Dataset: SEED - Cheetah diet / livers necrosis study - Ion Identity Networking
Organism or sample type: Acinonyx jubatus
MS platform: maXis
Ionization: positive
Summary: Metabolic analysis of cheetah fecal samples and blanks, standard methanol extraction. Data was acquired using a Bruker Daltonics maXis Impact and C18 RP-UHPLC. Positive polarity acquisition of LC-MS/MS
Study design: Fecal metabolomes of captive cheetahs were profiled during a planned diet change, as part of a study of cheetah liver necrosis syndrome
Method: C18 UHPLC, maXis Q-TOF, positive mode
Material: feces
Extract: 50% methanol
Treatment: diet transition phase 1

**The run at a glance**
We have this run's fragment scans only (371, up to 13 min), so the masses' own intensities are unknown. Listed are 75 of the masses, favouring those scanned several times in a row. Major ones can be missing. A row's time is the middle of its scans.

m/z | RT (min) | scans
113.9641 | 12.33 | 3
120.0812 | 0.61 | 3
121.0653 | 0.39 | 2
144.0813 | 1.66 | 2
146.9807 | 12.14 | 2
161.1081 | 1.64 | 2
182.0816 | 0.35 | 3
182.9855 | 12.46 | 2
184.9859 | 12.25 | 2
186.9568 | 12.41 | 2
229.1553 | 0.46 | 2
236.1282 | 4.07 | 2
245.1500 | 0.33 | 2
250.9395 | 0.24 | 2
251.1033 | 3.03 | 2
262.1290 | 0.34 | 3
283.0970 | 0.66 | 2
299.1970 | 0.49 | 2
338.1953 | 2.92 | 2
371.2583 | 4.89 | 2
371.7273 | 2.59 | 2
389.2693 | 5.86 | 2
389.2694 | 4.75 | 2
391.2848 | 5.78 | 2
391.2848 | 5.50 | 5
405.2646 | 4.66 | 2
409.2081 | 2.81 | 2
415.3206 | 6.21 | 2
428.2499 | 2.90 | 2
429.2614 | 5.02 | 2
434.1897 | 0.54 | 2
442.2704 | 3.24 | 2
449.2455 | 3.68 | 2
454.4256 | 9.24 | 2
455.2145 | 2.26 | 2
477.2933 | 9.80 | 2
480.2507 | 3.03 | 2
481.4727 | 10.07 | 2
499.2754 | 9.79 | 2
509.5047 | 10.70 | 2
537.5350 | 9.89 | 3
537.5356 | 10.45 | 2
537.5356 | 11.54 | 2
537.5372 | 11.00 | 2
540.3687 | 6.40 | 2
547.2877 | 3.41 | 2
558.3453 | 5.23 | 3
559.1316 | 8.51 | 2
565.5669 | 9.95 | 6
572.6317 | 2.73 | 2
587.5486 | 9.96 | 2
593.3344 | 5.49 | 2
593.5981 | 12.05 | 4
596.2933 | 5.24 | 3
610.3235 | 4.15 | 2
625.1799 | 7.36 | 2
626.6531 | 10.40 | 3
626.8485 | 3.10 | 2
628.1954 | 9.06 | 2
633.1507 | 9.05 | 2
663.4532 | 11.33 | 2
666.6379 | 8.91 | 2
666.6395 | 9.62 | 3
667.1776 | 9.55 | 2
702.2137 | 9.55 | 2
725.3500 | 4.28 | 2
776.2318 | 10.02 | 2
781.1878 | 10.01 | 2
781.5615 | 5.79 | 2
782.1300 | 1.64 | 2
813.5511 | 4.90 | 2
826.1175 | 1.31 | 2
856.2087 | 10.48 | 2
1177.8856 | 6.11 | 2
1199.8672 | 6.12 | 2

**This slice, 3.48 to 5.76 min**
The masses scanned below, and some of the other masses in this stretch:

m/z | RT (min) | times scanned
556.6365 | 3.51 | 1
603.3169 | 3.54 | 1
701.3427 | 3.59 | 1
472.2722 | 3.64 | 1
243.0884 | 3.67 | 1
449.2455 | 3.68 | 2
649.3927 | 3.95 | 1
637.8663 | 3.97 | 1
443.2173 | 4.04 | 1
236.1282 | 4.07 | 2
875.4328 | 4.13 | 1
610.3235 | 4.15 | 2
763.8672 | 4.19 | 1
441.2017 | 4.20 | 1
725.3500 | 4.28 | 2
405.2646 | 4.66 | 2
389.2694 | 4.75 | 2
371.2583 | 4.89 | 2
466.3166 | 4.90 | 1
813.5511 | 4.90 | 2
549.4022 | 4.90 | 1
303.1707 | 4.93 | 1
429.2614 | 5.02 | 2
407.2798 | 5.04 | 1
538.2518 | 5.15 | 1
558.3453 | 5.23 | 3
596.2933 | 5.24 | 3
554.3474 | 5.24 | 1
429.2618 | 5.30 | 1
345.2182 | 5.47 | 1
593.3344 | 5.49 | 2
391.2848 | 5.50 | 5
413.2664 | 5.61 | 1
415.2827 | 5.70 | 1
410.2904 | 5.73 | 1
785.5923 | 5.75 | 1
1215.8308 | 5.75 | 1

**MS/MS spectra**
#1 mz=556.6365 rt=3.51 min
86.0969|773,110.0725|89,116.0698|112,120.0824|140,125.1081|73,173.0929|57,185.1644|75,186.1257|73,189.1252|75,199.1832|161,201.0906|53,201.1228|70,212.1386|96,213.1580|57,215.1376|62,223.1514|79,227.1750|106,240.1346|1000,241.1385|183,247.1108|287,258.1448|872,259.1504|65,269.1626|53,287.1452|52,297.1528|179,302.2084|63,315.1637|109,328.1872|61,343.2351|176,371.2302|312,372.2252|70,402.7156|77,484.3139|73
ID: Low-mass fragments fit 173.0929 C7H13N2O3+, 125.1081 C7H13N2+, 86.0969 C5H12N+. Possible markers: 86.0969 (leucine or isoleucine immonium).

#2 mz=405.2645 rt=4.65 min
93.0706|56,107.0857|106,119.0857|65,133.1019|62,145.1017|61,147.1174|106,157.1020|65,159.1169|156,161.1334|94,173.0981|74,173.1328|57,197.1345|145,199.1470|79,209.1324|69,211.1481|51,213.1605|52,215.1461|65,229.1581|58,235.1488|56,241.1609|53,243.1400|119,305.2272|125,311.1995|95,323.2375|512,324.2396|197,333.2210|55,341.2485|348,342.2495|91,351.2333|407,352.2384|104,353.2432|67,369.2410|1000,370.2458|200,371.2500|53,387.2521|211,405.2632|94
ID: Composition C24H37O5+; not identified further. This scan alone may not settle the call.

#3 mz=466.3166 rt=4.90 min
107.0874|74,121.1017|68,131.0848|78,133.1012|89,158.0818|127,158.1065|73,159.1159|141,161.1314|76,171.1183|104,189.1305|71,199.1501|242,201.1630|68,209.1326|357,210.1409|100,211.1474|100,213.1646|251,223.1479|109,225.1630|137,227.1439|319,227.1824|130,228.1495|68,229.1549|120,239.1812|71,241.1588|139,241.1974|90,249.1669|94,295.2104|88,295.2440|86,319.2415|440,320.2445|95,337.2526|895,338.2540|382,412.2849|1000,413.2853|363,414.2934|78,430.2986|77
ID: [M+H]+ of C26H43NO6, probably glycocholic acid, CC(CCC(=O)NCC(=O)O)C1CCC2C3C(O)CC4CC(O)CCC4(C)C3CC(O)C12C.
Candidates for C26H43NO6 [M+H]+, with the chance of each:
- glycocholic acid, CC(CCC(=O)NCC(=O)O)C1CCC2C3C(O)CC4CC(O)CCC4(C)C3CC(O)C12C 88%
- not listed 12%
Peaks:
- m/z 412.2849 C26H38NO3+ (3 H2O lost)
- m/z 337.2526 C24H33O+
- m/z 241.1588 C17H21O+
- m/z 239.1812 C18H23+
- m/z 227.1439 C16H19O+
- m/z 223.1479 C17H19+
- m/z 213.1646 C16H21+
- m/z 210.1409 C16H18+•
- m/z 209.1326 C16H17+
- m/z 171.1183 C13H15+
- m/z 158.0818 C7H12NO3+
- m/z 133.1012 C10H13+
- m/z 121.1017 C9H13+

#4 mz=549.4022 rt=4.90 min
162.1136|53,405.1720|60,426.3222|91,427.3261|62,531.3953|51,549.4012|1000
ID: Composition C30H53N4O5+; not identified further. This scan alone may not settle the call.

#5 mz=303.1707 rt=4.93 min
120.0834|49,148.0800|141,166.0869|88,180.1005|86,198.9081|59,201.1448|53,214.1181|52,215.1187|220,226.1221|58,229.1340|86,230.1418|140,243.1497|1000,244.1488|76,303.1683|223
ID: [M+H]+ of C17H22N2O3; a weak lead is CCC1=C(C)C(=O)NC1=Cc1[nH]c(C)c(CCC(=O)O)c1C or something close to it. Likely class: Tetrapyrroles and derivatives.
Candidates for C17H22N2O3 [M+H]+, with the chance of each:
- CCC1=C(C)C(=O)NC1=Cc1[nH]c(C)c(CCC(=O)O)c1C 20%
- CCC1=C(CC)C(=Cc2[nH]cc(CCC(=O)O)c2C)NC1=O 4%
- CCC1=C(C)C(=O)NC1=Cc1cc(C)c(CCCC(=O)O)[nH]1 3%
- not listed 73%
Peaks:
- m/z 303.1683 C17H23N2O3+ (precursor)
- m/z 243.1497 C15H19N2O+ (C2H4O2 lost)
- m/z 230.1418 C14H18N2O+•
- m/z 229.1340 C14H17N2O+ (C3H6O2 lost)
- m/z 215.1187 C13H15N2O+ (C4H8O2 lost)
- m/z 166.0869 C9H12NO2+

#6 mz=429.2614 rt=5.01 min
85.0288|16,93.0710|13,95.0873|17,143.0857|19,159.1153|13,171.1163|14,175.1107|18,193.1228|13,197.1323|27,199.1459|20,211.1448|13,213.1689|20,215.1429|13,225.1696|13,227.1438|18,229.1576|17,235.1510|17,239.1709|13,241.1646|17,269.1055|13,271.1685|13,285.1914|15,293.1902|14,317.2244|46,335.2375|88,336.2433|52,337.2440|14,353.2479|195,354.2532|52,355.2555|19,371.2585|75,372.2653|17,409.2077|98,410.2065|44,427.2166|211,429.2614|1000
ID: Composition C24H38NaO5+; not identified further.
Peaks:
- m/z 429.2614 C24H38NaO5+ (precursor)
- m/z 371.2585 C24H35O3+
- m/z 353.2479 C24H33O2+
- m/z 336.2433 C22H33NaO+•
- m/z 335.2375 C24H31O+
- m/z 293.1902 C21H25O+
- m/z 271.1685 C16H24NaO2+
- m/z 229.1576 C14H22NaO+
- m/z 227.1438 C16H19O+
- m/z 215.1429 C15H19O+
- m/z 197.1323 C15H17+
- m/z 193.1228 C12H17O2+
- m/z 175.1107 C10H16NaO+
- m/z 143.0857 C11H11+
- m/z 93.0710 C7H9+
- m/z 85.0288 C4H5O2+

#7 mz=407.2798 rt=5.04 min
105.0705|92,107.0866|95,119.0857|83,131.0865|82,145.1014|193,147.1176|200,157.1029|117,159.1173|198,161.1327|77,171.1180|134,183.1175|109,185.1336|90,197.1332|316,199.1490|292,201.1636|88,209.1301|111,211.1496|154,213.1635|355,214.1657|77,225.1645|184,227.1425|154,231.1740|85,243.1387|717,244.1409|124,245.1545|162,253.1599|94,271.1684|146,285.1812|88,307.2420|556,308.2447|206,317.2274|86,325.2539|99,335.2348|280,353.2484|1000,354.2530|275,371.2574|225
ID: [M+H]+ of C24H38O5, probably 3-alpha-7-beta-12-keto, CC(CCC(=O)O)C1CCC2C3C(O)CC4CC(O)CCC4(C)C3CC(=O)C12C.
Candidates for C24H38O5 [M+H]+, with the chance of each:
- 3-alpha-7-beta-12-keto, CC(CCC(=O)O)C1CCC2C3C(O)CC4CC(O)CCC4(C)C3CC(=O)C12C 80%
- CC(CCC(=O)O)C1CC(=O)C2C3CCC4CC(O)CCC4(C)C3CC(O)C12C 3%
- not listed 17%
Peaks:
- m/z 353.2484 C24H33O2+ (3 H2O lost)
- m/z 325.2539 C23H33O+
- m/z 317.2274 C24H29+
- m/z 307.2420 C23H31+
- m/z 245.1545 C16H21O2+
- m/z 211.1496 C16H19+
- m/z 201.1636 C15H21+
- m/z 199.1490 C15H19+
- m/z 197.1332 C15H17+
- m/z 185.1336 C14H17+
- m/z 183.1175 C14H15+
- m/z 171.1180 C13H15+
- m/z 161.1327 C12H17+
- m/z 159.1173 C12H15+
- m/z 147.1176 C11H15+
- m/z 145.1014 C11H13+
- m/z 131.0865 C10H11+
- m/z 119.0857 C9H11+
- m/z 107.0866 C8H11+
- m/z 105.0705 C8H9+

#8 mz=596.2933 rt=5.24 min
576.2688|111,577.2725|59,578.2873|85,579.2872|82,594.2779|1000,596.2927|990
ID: Ranked ion formulas (unconfirmed): C26H46NO14+ 0.23.

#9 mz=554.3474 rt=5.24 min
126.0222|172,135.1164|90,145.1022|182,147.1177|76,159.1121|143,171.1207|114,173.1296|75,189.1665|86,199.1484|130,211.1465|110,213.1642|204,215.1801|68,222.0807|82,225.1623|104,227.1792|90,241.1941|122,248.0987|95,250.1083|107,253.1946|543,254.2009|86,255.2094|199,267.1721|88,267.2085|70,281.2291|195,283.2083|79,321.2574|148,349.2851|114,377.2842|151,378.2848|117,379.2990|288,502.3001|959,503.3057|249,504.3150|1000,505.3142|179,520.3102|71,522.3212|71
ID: Ion formula probably C33H48NO6+. This scan alone may not settle the call.

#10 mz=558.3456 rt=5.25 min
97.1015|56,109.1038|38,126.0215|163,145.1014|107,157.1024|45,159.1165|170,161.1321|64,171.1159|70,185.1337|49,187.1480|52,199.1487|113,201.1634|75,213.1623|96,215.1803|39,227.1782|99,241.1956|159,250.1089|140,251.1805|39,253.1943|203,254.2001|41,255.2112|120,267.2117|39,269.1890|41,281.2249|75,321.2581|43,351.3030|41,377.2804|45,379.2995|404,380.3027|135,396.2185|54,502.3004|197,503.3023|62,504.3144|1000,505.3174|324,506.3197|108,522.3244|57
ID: [M+H]+ of C29H51NO7S; a weak lead is CC(CCCC(C)C1CCC2C3C(O)CC4CC(O)CCC4(C)C3CC(O)C12C)C(=O)NCCS(=O)(=O)O or something close to it. Likely class: Steroids and steroid derivatives.
Candidates for C29H51NO7S [M+H]+, with the chance of each:
- CC(CCCC(C)C1CCC2C3C(O)CC4CC(O)CCC4(C)C3CC(O)C12C)C(=O)NCCS(=O)(=O)O 27%
- CC(CCCC(C)C1C(O)CC2C3C(O)CC4CC(O)CCC4(C)C3CCC21C)C(=O)NCCS(=O)(=O)O (in silico) 6%
- CC(CCCC(C)C1CCC2C3C(O)CC4CC(O)CC(O)C4(C)C3CCC12C)C(=O)NCCS(=O)(=O)O 5%
- not listed 62%
Peaks:
- m/z 522.3244 C29H48NO5S+ (2 H2O lost)
- m/z 504.3144 C29H46NO4S+ (3 H2O lost)
- m/z 379.2995 C27H39O+
- m/z 255.2112 C19H27+
- m/z 250.1089 C13H16NO4+
- m/z 241.1956 C18H25+
- m/z 199.1487 C15H19+
- m/z 187.1480 C14H19+
- m/z 185.1337 C14H17+
- m/z 161.1321 C12H17+
- m/z 159.1165 C12H15+
- m/z 157.1024 C12H13+
- m/z 145.1014 C11H13+
- m/z 126.0215 C2H8NO3S+
- m/z 97.1015 C7H13+

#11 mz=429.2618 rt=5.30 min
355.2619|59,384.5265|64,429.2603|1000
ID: Ion formula probably C24H38NaO5+. This scan alone may not settle the call.

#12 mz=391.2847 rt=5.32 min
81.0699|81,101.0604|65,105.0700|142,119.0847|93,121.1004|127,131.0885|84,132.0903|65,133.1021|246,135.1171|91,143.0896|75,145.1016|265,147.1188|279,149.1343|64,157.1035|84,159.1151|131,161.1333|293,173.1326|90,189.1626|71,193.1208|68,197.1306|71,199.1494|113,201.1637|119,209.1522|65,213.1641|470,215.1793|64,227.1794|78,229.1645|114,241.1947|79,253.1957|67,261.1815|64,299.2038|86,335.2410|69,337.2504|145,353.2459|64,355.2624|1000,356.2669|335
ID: Composition C24H39O4+; not identified further. This scan alone may not settle the call.

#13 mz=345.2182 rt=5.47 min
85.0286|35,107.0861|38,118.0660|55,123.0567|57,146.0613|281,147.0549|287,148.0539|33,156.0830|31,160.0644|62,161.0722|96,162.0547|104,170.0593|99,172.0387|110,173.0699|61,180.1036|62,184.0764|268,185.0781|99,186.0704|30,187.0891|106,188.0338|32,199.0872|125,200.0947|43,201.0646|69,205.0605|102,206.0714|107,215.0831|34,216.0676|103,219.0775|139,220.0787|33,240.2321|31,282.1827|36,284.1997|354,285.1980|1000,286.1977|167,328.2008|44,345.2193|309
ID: Losses from the precursor: C2H4O2 to 285.1980. Low-mass fragments fit 118.0660 C8H8N+.

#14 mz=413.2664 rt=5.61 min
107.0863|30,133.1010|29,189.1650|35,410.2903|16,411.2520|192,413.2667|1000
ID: Ion formula probably C24H38NaO4+.

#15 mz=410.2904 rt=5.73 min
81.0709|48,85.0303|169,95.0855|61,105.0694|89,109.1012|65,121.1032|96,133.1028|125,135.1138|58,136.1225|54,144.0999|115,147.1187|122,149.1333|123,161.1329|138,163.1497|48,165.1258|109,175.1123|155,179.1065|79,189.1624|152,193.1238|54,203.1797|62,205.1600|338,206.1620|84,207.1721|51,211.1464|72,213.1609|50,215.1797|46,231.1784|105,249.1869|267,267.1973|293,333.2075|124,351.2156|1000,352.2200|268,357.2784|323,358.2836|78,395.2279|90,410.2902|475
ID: Low-mass fragments fit 161.1329 C12H17+, 149.1333 C11H17+, 135.1138 C5H15N2O2+, 109.1012 C8H13+, 95.0855 C7H11+.

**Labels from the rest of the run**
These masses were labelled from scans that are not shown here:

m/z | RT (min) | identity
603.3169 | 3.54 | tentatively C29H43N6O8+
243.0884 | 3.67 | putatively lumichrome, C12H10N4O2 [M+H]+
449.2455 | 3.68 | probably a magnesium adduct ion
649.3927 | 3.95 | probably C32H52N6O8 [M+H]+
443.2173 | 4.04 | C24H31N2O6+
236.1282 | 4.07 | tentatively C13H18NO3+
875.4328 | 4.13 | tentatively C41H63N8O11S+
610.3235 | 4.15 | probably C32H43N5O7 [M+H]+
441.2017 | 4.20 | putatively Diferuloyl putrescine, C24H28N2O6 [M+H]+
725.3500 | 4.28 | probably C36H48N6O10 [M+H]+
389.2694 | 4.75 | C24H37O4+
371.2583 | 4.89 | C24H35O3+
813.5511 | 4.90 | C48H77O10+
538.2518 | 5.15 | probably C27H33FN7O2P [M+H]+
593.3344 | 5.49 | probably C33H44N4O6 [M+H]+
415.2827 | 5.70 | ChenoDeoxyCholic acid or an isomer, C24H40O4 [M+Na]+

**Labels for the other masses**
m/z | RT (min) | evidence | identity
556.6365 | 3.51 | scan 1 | unlabelled
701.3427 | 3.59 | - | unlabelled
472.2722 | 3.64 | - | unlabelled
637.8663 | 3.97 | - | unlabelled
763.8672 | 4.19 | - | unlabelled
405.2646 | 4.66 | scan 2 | probably C24H37O5+
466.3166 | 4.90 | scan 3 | likely glycocholic acid, C26H43NO6 [M+H]+
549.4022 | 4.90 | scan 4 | probably C30H53N4O5+
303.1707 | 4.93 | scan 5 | tentatively CCC1=C(C)C(=O)NC1=Cc1[nH]c(C)c(CCC(=O)O)c1C or an isomer, C17H22N2O3 [M+H]+
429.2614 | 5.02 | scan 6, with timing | probably [M+Na]+ of the molecule that gives 407.2798 (likely 3-alpha-7-beta-12-keto)
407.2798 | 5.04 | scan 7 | likely 3-alpha-7-beta-12-keto, C24H38O5 [M+H]+
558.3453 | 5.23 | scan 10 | tentatively CC(CCCC(C)C1CCC2C3C(O)CC4CC(O)CCC4(C)C3CC(O)C12C)C(=O)NCCS(=O)(=O)O or an isomer, C29H51NO7S [M+H]+
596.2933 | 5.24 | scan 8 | unlabelled
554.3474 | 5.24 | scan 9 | tentatively C33H48NO6+
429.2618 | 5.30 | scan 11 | tentatively C24H38NaO5+
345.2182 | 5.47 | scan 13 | unlabelled
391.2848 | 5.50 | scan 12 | probably C24H39O4+
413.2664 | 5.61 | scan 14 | tentatively C24H38NaO4+
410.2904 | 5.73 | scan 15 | unlabelled
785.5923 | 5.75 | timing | probably [2M+H]+ of the molecule that gives 415.2827 (ChenoDeoxyCholic acid or an isomer)
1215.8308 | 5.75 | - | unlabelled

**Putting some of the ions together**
- At 5.04 min, 2 masses probably come from one molecule, likely 3-alpha-7-beta-12-keto (C24H38O5): 407.2798 [M+H]+ and 429.2614 [M+Na]+.
- At 5.70 min, 2 masses probably come from one molecule, ChenoDeoxyCholic acid or an isomer (C24H40O4): 415.2827 [M+Na]+ and 785.5923 [2M+H]+.